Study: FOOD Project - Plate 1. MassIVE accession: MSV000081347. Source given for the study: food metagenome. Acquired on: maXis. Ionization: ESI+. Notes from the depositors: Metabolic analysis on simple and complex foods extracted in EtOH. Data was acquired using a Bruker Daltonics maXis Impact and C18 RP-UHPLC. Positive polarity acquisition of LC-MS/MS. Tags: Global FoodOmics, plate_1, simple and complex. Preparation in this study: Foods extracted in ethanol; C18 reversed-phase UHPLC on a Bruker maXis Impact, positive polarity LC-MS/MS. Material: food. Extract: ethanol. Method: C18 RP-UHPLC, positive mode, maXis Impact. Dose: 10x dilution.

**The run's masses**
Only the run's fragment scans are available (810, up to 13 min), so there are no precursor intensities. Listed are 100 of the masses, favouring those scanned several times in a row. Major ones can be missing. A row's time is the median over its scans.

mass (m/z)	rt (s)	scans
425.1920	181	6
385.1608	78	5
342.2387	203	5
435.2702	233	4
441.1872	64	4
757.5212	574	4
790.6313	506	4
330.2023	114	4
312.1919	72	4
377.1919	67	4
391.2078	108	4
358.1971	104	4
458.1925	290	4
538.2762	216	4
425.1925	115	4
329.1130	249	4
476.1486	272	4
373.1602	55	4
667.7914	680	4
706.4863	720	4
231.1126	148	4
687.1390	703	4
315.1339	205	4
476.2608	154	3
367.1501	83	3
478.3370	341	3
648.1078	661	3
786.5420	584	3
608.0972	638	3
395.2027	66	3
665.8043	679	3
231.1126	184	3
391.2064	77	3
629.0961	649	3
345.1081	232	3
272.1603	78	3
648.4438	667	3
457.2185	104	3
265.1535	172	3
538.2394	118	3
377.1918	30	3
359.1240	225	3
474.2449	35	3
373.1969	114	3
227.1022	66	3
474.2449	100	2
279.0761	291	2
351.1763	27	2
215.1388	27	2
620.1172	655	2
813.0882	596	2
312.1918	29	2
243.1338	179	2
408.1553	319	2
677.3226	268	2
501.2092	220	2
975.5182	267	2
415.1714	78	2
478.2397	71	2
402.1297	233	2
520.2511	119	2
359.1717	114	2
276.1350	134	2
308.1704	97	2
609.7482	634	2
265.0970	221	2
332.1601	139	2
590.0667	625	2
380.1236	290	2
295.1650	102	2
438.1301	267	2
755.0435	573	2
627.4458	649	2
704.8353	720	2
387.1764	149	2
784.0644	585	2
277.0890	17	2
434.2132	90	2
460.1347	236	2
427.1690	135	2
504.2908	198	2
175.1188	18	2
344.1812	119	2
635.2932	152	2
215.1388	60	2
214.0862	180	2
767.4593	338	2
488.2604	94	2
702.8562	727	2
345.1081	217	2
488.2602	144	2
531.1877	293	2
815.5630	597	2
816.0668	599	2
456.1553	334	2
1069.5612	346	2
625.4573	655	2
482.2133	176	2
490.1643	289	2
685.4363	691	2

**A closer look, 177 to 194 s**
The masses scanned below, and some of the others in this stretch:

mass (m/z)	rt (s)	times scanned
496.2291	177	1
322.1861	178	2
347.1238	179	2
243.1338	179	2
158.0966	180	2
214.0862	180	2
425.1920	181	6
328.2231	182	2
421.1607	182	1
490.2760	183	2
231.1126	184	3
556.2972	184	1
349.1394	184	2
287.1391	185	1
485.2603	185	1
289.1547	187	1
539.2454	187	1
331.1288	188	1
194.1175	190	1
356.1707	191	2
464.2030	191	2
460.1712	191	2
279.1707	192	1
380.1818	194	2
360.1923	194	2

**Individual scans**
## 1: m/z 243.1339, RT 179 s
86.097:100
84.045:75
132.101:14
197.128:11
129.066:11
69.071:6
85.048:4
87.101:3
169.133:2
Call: The ion is C11H19N2O4+. Likely class: Carboxylic acids and derivatives.
Annotated peaks:
- 84.045 C4H6NO+
- 86.097 C5H12N+
- 129.066 C5H9N2O2+
- 132.101 C6H14NO2+
- 197.128 C10H17N2O2+ (CH2O2 lost)

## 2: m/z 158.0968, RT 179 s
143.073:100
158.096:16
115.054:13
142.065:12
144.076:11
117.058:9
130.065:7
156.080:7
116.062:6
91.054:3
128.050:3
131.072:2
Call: The ion is C11H12N+. Possibly formed in the source.
Annotated peaks:
- 115.054 C9H7+ (C2H5N lost)
- 130.065 C9H8N+ (C2H4 lost)
- 142.065 C10H8N+ (CH4 lost)
- 143.073 C10H9N+•
- 158.096 C11H12N+ (precursor)

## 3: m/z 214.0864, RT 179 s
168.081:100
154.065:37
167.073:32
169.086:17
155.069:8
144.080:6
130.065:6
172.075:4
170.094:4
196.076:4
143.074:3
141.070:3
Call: Likely formula C13H11NO2 ([M+H]+, ion C13H12NO2+).
Annotated peaks:
- 130.065 C9H8N+ (C4H4O2 lost)
- 144.080 C10H10N+ (C3H2O2 lost)
- 154.065 C11H8N+ (C2H4O2 lost)
- 167.073 C12H9N+•
- 168.081 C12H10N+ (CH2O2 lost)
- 172.075 C11H10NO+ (C2H2O lost)
Chance of each structure for C13H11NO2 [M+H]+:
- 5-(1H-indol-3-yl)penta-2,4-dienoic acid, O=C(O)C=CC=Cc1c[nH]c2ccccc12 (7%)
- 2-(3H-pyrrolo[1,2-a]indol-3-yl)acetic acid, O=C(O)CC1C=Cn2c1cc1ccccc12 (5%)
- none of these (88%)

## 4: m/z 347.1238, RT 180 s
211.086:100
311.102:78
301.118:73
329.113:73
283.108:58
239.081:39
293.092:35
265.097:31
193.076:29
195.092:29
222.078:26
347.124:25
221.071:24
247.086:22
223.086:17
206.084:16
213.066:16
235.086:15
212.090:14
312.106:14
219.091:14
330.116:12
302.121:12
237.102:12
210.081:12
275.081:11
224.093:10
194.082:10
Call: Likely formula C17H18N2O6 ([M+H]+, ion C17H19N2O6+).
Annotated peaks:
- 193.076 C13H9N2+
- 195.092 C13H11N2+
- 206.084 C14H10N2+•
- 211.086 C13H11N2O+
- 213.066 C12H9N2O2+
- 219.091 C15H11N2+
- 221.071 C14H9N2O+
- 222.078 C14H10N2O+•
- 235.086 C15H11N2O+
- 237.102 C15H13N2O+
- 239.081 C14H11N2O2+
- 247.086 C16H11N2O+
- 265.097 C16H13N2O2+
- 283.108 C16H15N2O3+ (CH2O2 + H2O lost)
- 293.092 C17H13N2O3+ (3 H2O lost)
- 301.118 C16H17N2O4+ (CH2O2 lost)
- 311.102 C17H15N2O4+ (2 H2O lost)
- 329.113 C17H17N2O5+ (H2O lost)
- 347.124 C17H19N2O6+ (precursor)
Chance of each structure for C17H18N2O6 [M+H]+:
- O=C(O)c1cc2c([nH]c3ccccc32)c(C(O)CC(O)C(O)CO)n1 (in silico) (14%)
- none of these (86%)

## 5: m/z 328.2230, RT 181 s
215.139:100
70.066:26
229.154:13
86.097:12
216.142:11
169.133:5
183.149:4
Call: Likely formula C16H29N3O4 ([M+H]+, ion C16H30N3O4+).
Annotated peaks:
- 86.097 C5H12N+
- 169.133 C9H17N2O+
- 183.149 C10H19N2O+
- 215.139 C10H19N2O3+
- 229.154 C11H21N2O3+ (C5H9NO lost)
Chance of each structure for C16H29N3O4 [M+H]+:
- Ile-Pro-Val, CCC(C)C(N)C(=O)N1CCCC1C(=O)NC(C(=O)O)C(C)C (29%)
- Leu-Pro-Val, CC(C)CC(N)C(=O)N1CCCC1C(=O)NC(C(=O)O)C(C)C (10%)
- CCC(C)C(NC(=O)C1CCCN1C(=O)C(N)C(C)C)C(=O)O (3%)
- none of these (58%)

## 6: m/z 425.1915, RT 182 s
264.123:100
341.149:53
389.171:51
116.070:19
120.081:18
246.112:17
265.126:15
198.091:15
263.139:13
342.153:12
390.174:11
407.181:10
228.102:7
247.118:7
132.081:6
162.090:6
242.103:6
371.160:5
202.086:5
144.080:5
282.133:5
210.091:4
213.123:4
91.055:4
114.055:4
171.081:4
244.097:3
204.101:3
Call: Likely formula C20H28N2O8 ([M+H]+, ion C20H29N2O8+). Likely class: Carboxylic acids and derivatives.
Annotated peaks:
- 116.070 C5H10NO2+
- 120.081 C8H10N+
- 132.081 C9H10N+
- 144.080 C10H10N+
- 162.090 C10H12NO+
- 198.091 C13H12NO+
- 202.086 C12H12NO2+
- 210.091 C14H12NO+
- 228.102 C14H14NO2+
- 242.103 C11H16NO5+
- 246.112 C14H16NO3+
- 247.118 C11H19O6+
- 263.139 C14H19N2O3+
- 264.123 C14H18NO4+
- 282.133 C14H20NO5+
- 341.149 C19H21N2O4+
- 371.160 C20H23N2O5+ (3 H2O lost)
- 389.171 C20H25N2O6+ (2 H2O lost)
- 407.181 C20H27N2O7+ (H2O lost)
Chance of each structure for C20H28N2O8 [M+H]+:
- O=C(CNC(Cc1ccccc1)C(=O)N1CCCC1C(=O)O)C(O)C(O)C(O)CO (in silico) (19%)
- O=C(O)C1CCCN1C(=O)C(Cc1ccccc1)NCC1(O)OC(CO)C(O)C1O (in silico) (4%)
- none of these (77%)

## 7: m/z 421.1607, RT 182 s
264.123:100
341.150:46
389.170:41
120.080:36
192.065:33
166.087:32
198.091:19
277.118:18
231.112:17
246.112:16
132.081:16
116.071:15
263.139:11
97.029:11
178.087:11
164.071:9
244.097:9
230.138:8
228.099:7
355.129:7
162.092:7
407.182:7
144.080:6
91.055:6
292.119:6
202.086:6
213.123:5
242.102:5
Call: Low-mass fragments fit 166.087 C9H12NO2+, 132.081 C9H10N+, 120.080 C8H10N+, 116.071 C5H10NO2+, 97.029 C5H5O2+, 91.055 C7H7+. Candidate ion formulas, none certain: C20H25N2O8+ 0.44. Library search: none.

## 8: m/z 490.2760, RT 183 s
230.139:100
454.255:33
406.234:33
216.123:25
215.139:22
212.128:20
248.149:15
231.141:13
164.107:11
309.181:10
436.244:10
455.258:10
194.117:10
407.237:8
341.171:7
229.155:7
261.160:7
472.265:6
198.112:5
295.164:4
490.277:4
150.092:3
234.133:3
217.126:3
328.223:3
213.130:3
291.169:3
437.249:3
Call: Likely formula C22H39N3O9 ([M+H]+, ion C22H40N3O9+). Likely class: Carboxylic acids and derivatives.
Annotated peaks:
- 164.107 C10H14NO+
- 194.117 C11H16NO2+
- 198.112 C10H16NO3+
- 212.128 C11H18NO3+
- 215.139 C10H19N2O3+
- 216.123 C10H18NO4+
- 229.155 C11H21N2O3+
- 230.139 C11H20NO4+
- 248.149 C11H22NO5+
- 261.160 C15H21N2O2+
- 309.181 C16H25N2O4+
- 341.171 C16H25N2O6+
- 406.234 C21H32N3O5+
- 436.244 C22H34N3O6+ (3 H2O lost)
- 454.255 C22H36N3O7+ (2 H2O lost)
- 472.265 C22H38N3O8+ (H2O lost)
- 490.277 C22H40N3O9+ (precursor)

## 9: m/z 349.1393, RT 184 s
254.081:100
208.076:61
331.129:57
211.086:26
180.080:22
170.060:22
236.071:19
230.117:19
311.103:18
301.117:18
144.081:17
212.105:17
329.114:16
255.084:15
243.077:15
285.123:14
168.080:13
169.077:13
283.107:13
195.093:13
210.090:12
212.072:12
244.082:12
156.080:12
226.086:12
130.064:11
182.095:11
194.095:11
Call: Likely formula C17H20N2O6 ([M+H]+, ion C17H21N2O6+).
Annotated peaks:
- 130.064 C9H8N+
- 144.081 C10H10N+
- 156.080 C11H10N+
- 168.080 C12H10N+
- 169.077 C11H9N2+
- 170.060 C11H8NO+
- 180.080 C13H10N+
- 194.095 C11H14O3+•
- 195.093 C13H11N2+
- 208.076 C14H10NO+
- 210.090 C11H14O4+•
- 211.086 C13H11N2O+
- 212.105 C11H16O4+•
- 226.086 C14H12NO2+
- 230.117 C14H16NO2+
- 236.071 C15H10NO2+
- 243.077 C13H11N2O3+
- 244.082 C10H14NO6+
- 254.081 C15H12NO3+
- 283.107 C16H15N2O3+
- 285.123 C16H17N2O3+ (CH2O2 + H2O lost)
- 331.129 C17H19N2O5+ (H2O lost)

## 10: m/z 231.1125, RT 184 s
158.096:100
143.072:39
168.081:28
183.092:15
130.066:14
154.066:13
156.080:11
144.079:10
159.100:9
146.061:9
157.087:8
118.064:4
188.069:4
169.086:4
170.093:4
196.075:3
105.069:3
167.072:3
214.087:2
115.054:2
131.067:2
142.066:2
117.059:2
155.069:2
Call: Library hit: Tetrahydroharman-3-carboxylic acid; C13H14N2O2; [M+H]+; CC1NC(C(=O)O)Cc2c1[nH]c1ccccc21. Class: Alkaloids and derivatives > Harmala alkaloids.
Annotated peaks:
- 118.064 C8H8N+
- 130.066 C9H8N+ indolylmethyl (quinolinium)
- 142.066 C10H8N+ (C3H7NO2 lost)
- 143.072 C10H9N+•
- 146.061 C9H8NO+ (C4H7NO lost)
- 154.066 C11H8N+ (C2H7NO2 lost)
- 156.080 C11H10N+ (C2H5NO2 lost)
- 158.096 C11H12N+ (C2H3NO2 lost)
- 168.081 C12H10N+ (CH5NO2 lost)
- 196.075 C13H10NO+ (H2O + NH3 lost)

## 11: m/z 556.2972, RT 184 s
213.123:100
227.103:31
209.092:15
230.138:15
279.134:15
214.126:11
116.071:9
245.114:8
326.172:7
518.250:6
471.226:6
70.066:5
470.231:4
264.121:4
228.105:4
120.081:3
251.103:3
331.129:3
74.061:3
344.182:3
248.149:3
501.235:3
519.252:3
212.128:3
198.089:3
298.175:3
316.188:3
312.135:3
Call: Likely formula C25H41N5O9 ([M+H]+, ion C25H42N5O9+).
Annotated peaks:
- 70.066 C4H8N+
- 116.071 C5H10NO2+
- 209.092 C10H13N2O3+
- 213.123 C10H17N2O3+
- 227.103 C10H15N2O4+
- 230.138 C11H20NO4+
- 245.114 C10H17N2O5+
- 279.134 C14H19N2O4+
- 326.172 C15H24N3O5+
Chance of each structure for C25H41N5O9 [M+H]+:
- CC(=O)NC(C(=O)NC(C(=O)NC(C(=O)N1CCCC1C(=O)N1CCCC1C(=O)O)C(C)C)C(C)O)C(C)O (in silico) (21%)
- none of these (79%)

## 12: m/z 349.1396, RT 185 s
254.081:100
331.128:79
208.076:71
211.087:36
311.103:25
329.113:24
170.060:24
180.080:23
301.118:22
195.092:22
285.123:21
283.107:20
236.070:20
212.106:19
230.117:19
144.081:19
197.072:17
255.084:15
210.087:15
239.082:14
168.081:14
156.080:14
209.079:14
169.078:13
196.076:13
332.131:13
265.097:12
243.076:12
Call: Likely formula C17H20N2O6 ([M+H]+, ion C17H21N2O6+).
Annotated peaks:
- 144.081 C10H10N+
- 156.080 C11H10N+
- 168.081 C12H10N+
- 170.060 C11H8NO+
- 180.080 C13H10N+
- 195.092 C13H11N2+
- 196.076 C13H10NO+
- 197.072 C12H9N2O+
- 208.076 C14H10NO+
- 211.087 C13H11N2O+
- 230.117 C14H16NO2+
- 239.082 C14H11N2O2+
- 254.081 C15H12NO3+
- 265.097 C16H13N2O2+
- 283.107 C16H15N2O3+
- 285.123 C16H17N2O3+ (CH2O2 + H2O lost)
- 301.118 C16H17N2O4+ (CH4O2 lost)
- 331.128 C17H19N2O5+ (H2O lost)

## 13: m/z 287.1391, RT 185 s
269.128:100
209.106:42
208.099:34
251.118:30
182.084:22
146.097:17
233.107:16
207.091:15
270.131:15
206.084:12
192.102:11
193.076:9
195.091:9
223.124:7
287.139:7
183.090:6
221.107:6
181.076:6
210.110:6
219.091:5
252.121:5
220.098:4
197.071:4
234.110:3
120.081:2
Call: Likely formula C16H18N2O3 ([M+H]+, ion C16H19N2O3+). Likely class: Harmala alkaloids.
Annotated peaks:
- 146.097 C10H12N+
- 181.076 C12H9N2+
- 182.084 C12H10N2+•
- 192.102 C11H14NO2+ (C5H5NO lost)
- 193.076 C13H9N2+
- 195.091 C13H11N2+ (C3H8O3 lost)
- 206.084 C14H10N2+•
- 207.091 C14H11N2+
- 208.099 C14H12N2+•
- 209.106 C14H13N2+ (C2H6O3 lost)
- 219.091 C15H11N2+
- 220.098 C12H14NO3+ (C4H5N lost)
- 221.107 C15H13N2+
- 223.124 C15H15N2+ (CH2O2 + H2O lost)
- 233.107 C16H13N2+ (3 H2O lost)
- 251.118 C16H15N2O+ (2 H2O lost)
- 269.128 C16H17N2O2+ (H2O lost)
- 287.139 C16H19N2O3+ (precursor)
Chance of each structure for C16H18N2O3 [M+H]+:
- 5-(9H-pyrido[3,4-b]indol-1-yl)pentane-1,2,5-triol, OCC(O)CCC(O)c1nccc2c1[nH]c1ccccc12 (in silico) (7%)
- CC(C(O)CO)C(O)c1nccc2c1[nH]c1ccccc12 (in silico) (5%)
- OCC(O)C(O)CCc1nccc2c1[nH]c1ccccc12 (in silico) (3%)
- none of these (85%)

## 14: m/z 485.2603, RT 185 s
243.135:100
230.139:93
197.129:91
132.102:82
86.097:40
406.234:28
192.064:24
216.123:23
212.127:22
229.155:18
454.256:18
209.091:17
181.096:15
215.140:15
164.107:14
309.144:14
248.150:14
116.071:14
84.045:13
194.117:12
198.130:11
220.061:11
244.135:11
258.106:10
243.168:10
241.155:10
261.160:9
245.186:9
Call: Tentative composition C22H37N4O8+.
Annotated peaks:
- 84.045 C4H6NO+
- 86.097 C5H12N+
- 116.071 C5H10NO2+
- 132.102 C6H14NO2+
- 164.107 C10H14NO+
- 192.064 C8H8N4O2+•
- 194.117 C11H16NO2+
- 197.129 C10H17N2O2+
- 209.091 C10H13N2O3+
- 212.127 C9H16N4O2+•
- 215.140 C10H19N2O3+
- 216.123 C10H18NO4+
- 220.061 C11H10NO4+
- 229.155 C11H21N2O3+
- 230.139 C11H20NO4+
- 241.155 C12H21N2O3+
- 245.186 C12H25N2O3+
- 248.150 C11H22NO5+
- 261.160 C15H21N2O2+
- 309.144 C15H21N2O5+
- 406.234 C21H32N3O5+ (CH5NO3 lost)

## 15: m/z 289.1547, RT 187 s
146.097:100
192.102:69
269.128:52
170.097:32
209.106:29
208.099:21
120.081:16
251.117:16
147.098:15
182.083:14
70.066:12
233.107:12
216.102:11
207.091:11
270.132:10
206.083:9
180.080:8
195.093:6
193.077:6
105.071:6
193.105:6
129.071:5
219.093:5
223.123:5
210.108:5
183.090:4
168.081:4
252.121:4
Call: Reads as calcium adduct ion (CaC10H25N4O3+).

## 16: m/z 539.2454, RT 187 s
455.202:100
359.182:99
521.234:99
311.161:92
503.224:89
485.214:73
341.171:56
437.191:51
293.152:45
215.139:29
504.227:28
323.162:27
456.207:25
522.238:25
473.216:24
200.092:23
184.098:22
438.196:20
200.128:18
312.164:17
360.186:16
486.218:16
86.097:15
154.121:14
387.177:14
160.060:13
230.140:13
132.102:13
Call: Mass differences fit H2O to 521.234, 2 H2O to 503.224, 3 H2O to 485.214, C6H12O6 to 359.182. Low-mass fragments fit 132.102 C6H14NO2+, 86.097 C5H12N+. Formula: undetermined. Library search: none.

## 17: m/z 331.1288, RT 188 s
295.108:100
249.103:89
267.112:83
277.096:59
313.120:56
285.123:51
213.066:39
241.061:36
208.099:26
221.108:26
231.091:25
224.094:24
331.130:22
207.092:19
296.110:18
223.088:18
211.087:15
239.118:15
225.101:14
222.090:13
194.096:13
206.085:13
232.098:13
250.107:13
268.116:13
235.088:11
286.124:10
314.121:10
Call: The ion is C17H19N2O5+. Likely class: Harmala alkaloids.
Annotated peaks:
- 206.085 C14H10N2+•
- 207.092 C14H11N2+
- 208.099 C14H12N2+•
- 211.087 C13H11N2O+
- 213.066 C12H9N2O2+
- 221.108 C15H13N2+
- 222.090 C15H12NO+
- 223.088 C14H11N2O+
- 224.094 C14H12N2O+•
- 225.101 C11H15NO4+•
- 231.091 C16H11N2+
- 232.098 C13H14NO3+ (C4H5NO2 lost)
- 235.088 C15H11N2O+
- 239.118 C15H15N2O+ (C2H4O4 lost)
- 241.061 C13H9N2O3+ (C4H10O2 lost)
- 249.103 C16H13N2O+
- 267.112 C16H15N2O2+ (CH2O2 + H2O lost)
- 277.096 C17H13N2O2+ (3 H2O lost)
- 285.123 C16H17N2O3+ (CH2O2 lost)
- 295.108 C17H15N2O3+ (2 H2O lost)
- 331.130 C17H19N2O5+ (precursor)

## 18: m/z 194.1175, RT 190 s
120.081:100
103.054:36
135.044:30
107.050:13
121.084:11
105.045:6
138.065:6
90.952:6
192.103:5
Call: [M+H]+ of C11H15NO2; best candidate, uncertain: Ethyl L-phenylalanate, CCOC(=O)C(N)Cc1ccccc1.
Annotated peaks:
- 103.054 C8H7+ (C3H9NO2 lost)
- 107.050 C7H7O+ (C4H9NO lost)
- 120.081 C8H10N+ (C3H6O2 lost)
- 135.044 C8H7O2+ (C3H9N lost)
Chance of each structure for C11H15NO2 [M+H]+:
- Ethyl L-phenylalanate, CCOC(=O)C(N)Cc1ccccc1 (63%)
- none of these (37%)

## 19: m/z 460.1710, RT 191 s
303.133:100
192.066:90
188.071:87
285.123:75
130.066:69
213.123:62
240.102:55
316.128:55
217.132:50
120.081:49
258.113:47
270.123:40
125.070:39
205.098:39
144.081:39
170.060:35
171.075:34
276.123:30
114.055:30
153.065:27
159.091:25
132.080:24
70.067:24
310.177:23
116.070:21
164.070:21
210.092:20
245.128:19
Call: Low-mass fragments fit 144.081 C10H10N+, 132.080 C9H10N+, 120.081 C8H10N+, 116.070 C5H10NO2+, 114.055 C5H8NO2+. Formula: undetermined. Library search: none.

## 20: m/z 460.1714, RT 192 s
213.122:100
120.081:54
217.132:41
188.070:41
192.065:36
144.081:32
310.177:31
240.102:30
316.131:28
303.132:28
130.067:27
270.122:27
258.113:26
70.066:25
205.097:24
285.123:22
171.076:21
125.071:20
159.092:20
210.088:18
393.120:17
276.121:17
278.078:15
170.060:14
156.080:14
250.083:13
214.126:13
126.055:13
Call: Low-mass fragments fit 171.076 C7H11N2O3+, 159.092 C10H11N2+, 144.081 C10H10N+, 126.055 C6H8NO2+, 125.071 C6H9N2O+, 120.081 C8H10N+, 70.066 C4H8N+. Formula: undetermined. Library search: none.

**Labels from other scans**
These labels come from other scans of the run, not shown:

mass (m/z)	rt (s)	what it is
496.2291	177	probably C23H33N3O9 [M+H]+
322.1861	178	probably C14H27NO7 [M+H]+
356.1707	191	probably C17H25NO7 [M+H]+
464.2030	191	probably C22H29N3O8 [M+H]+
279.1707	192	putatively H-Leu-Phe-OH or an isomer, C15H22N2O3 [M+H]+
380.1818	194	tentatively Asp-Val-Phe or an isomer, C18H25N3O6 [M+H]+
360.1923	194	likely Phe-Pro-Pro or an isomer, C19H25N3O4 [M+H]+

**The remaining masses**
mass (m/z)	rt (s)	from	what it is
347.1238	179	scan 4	probably C17H18N2O6 [M+H]+
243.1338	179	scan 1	C11H19N2O4+
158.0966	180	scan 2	C11H12N+
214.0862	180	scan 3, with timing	probably [M+H-NH3]+ of the molecule that gives 231.1126 (putatively Tetrahydroharman-3-carboxylic acid)
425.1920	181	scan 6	probably C20H28N2O8 [M+H]+
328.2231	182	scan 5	probably C16H29N3O4 [M+H]+
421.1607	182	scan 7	unknown
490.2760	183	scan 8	probably C22H39N3O9 [M+H]+
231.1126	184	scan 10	putatively Tetrahydroharman-3-carboxylic acid, C13H14N2O2 [M+H]+
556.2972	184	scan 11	probably C25H41N5O9 [M+H]+
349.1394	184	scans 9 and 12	probably C17H20N2O6 [M+H]+
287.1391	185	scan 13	probably C16H18N2O3 [M+H]+
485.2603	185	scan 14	tentatively C22H37N4O8+
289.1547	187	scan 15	probably a calcium adduct ion
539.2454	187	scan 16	unknown
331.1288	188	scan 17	C17H19N2O5+
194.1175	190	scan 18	tentatively Ethyl L-phenylalanate, C11H15NO2 [M+H]+
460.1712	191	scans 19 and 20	unknown

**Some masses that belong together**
- At 184 s, 2 masses probably come from one molecule, putatively Tetrahydroharman-3-carboxylic acid (C13H14N2O2): 231.1126 [M+H]+ and 214.0862 [M+H-NH3]+.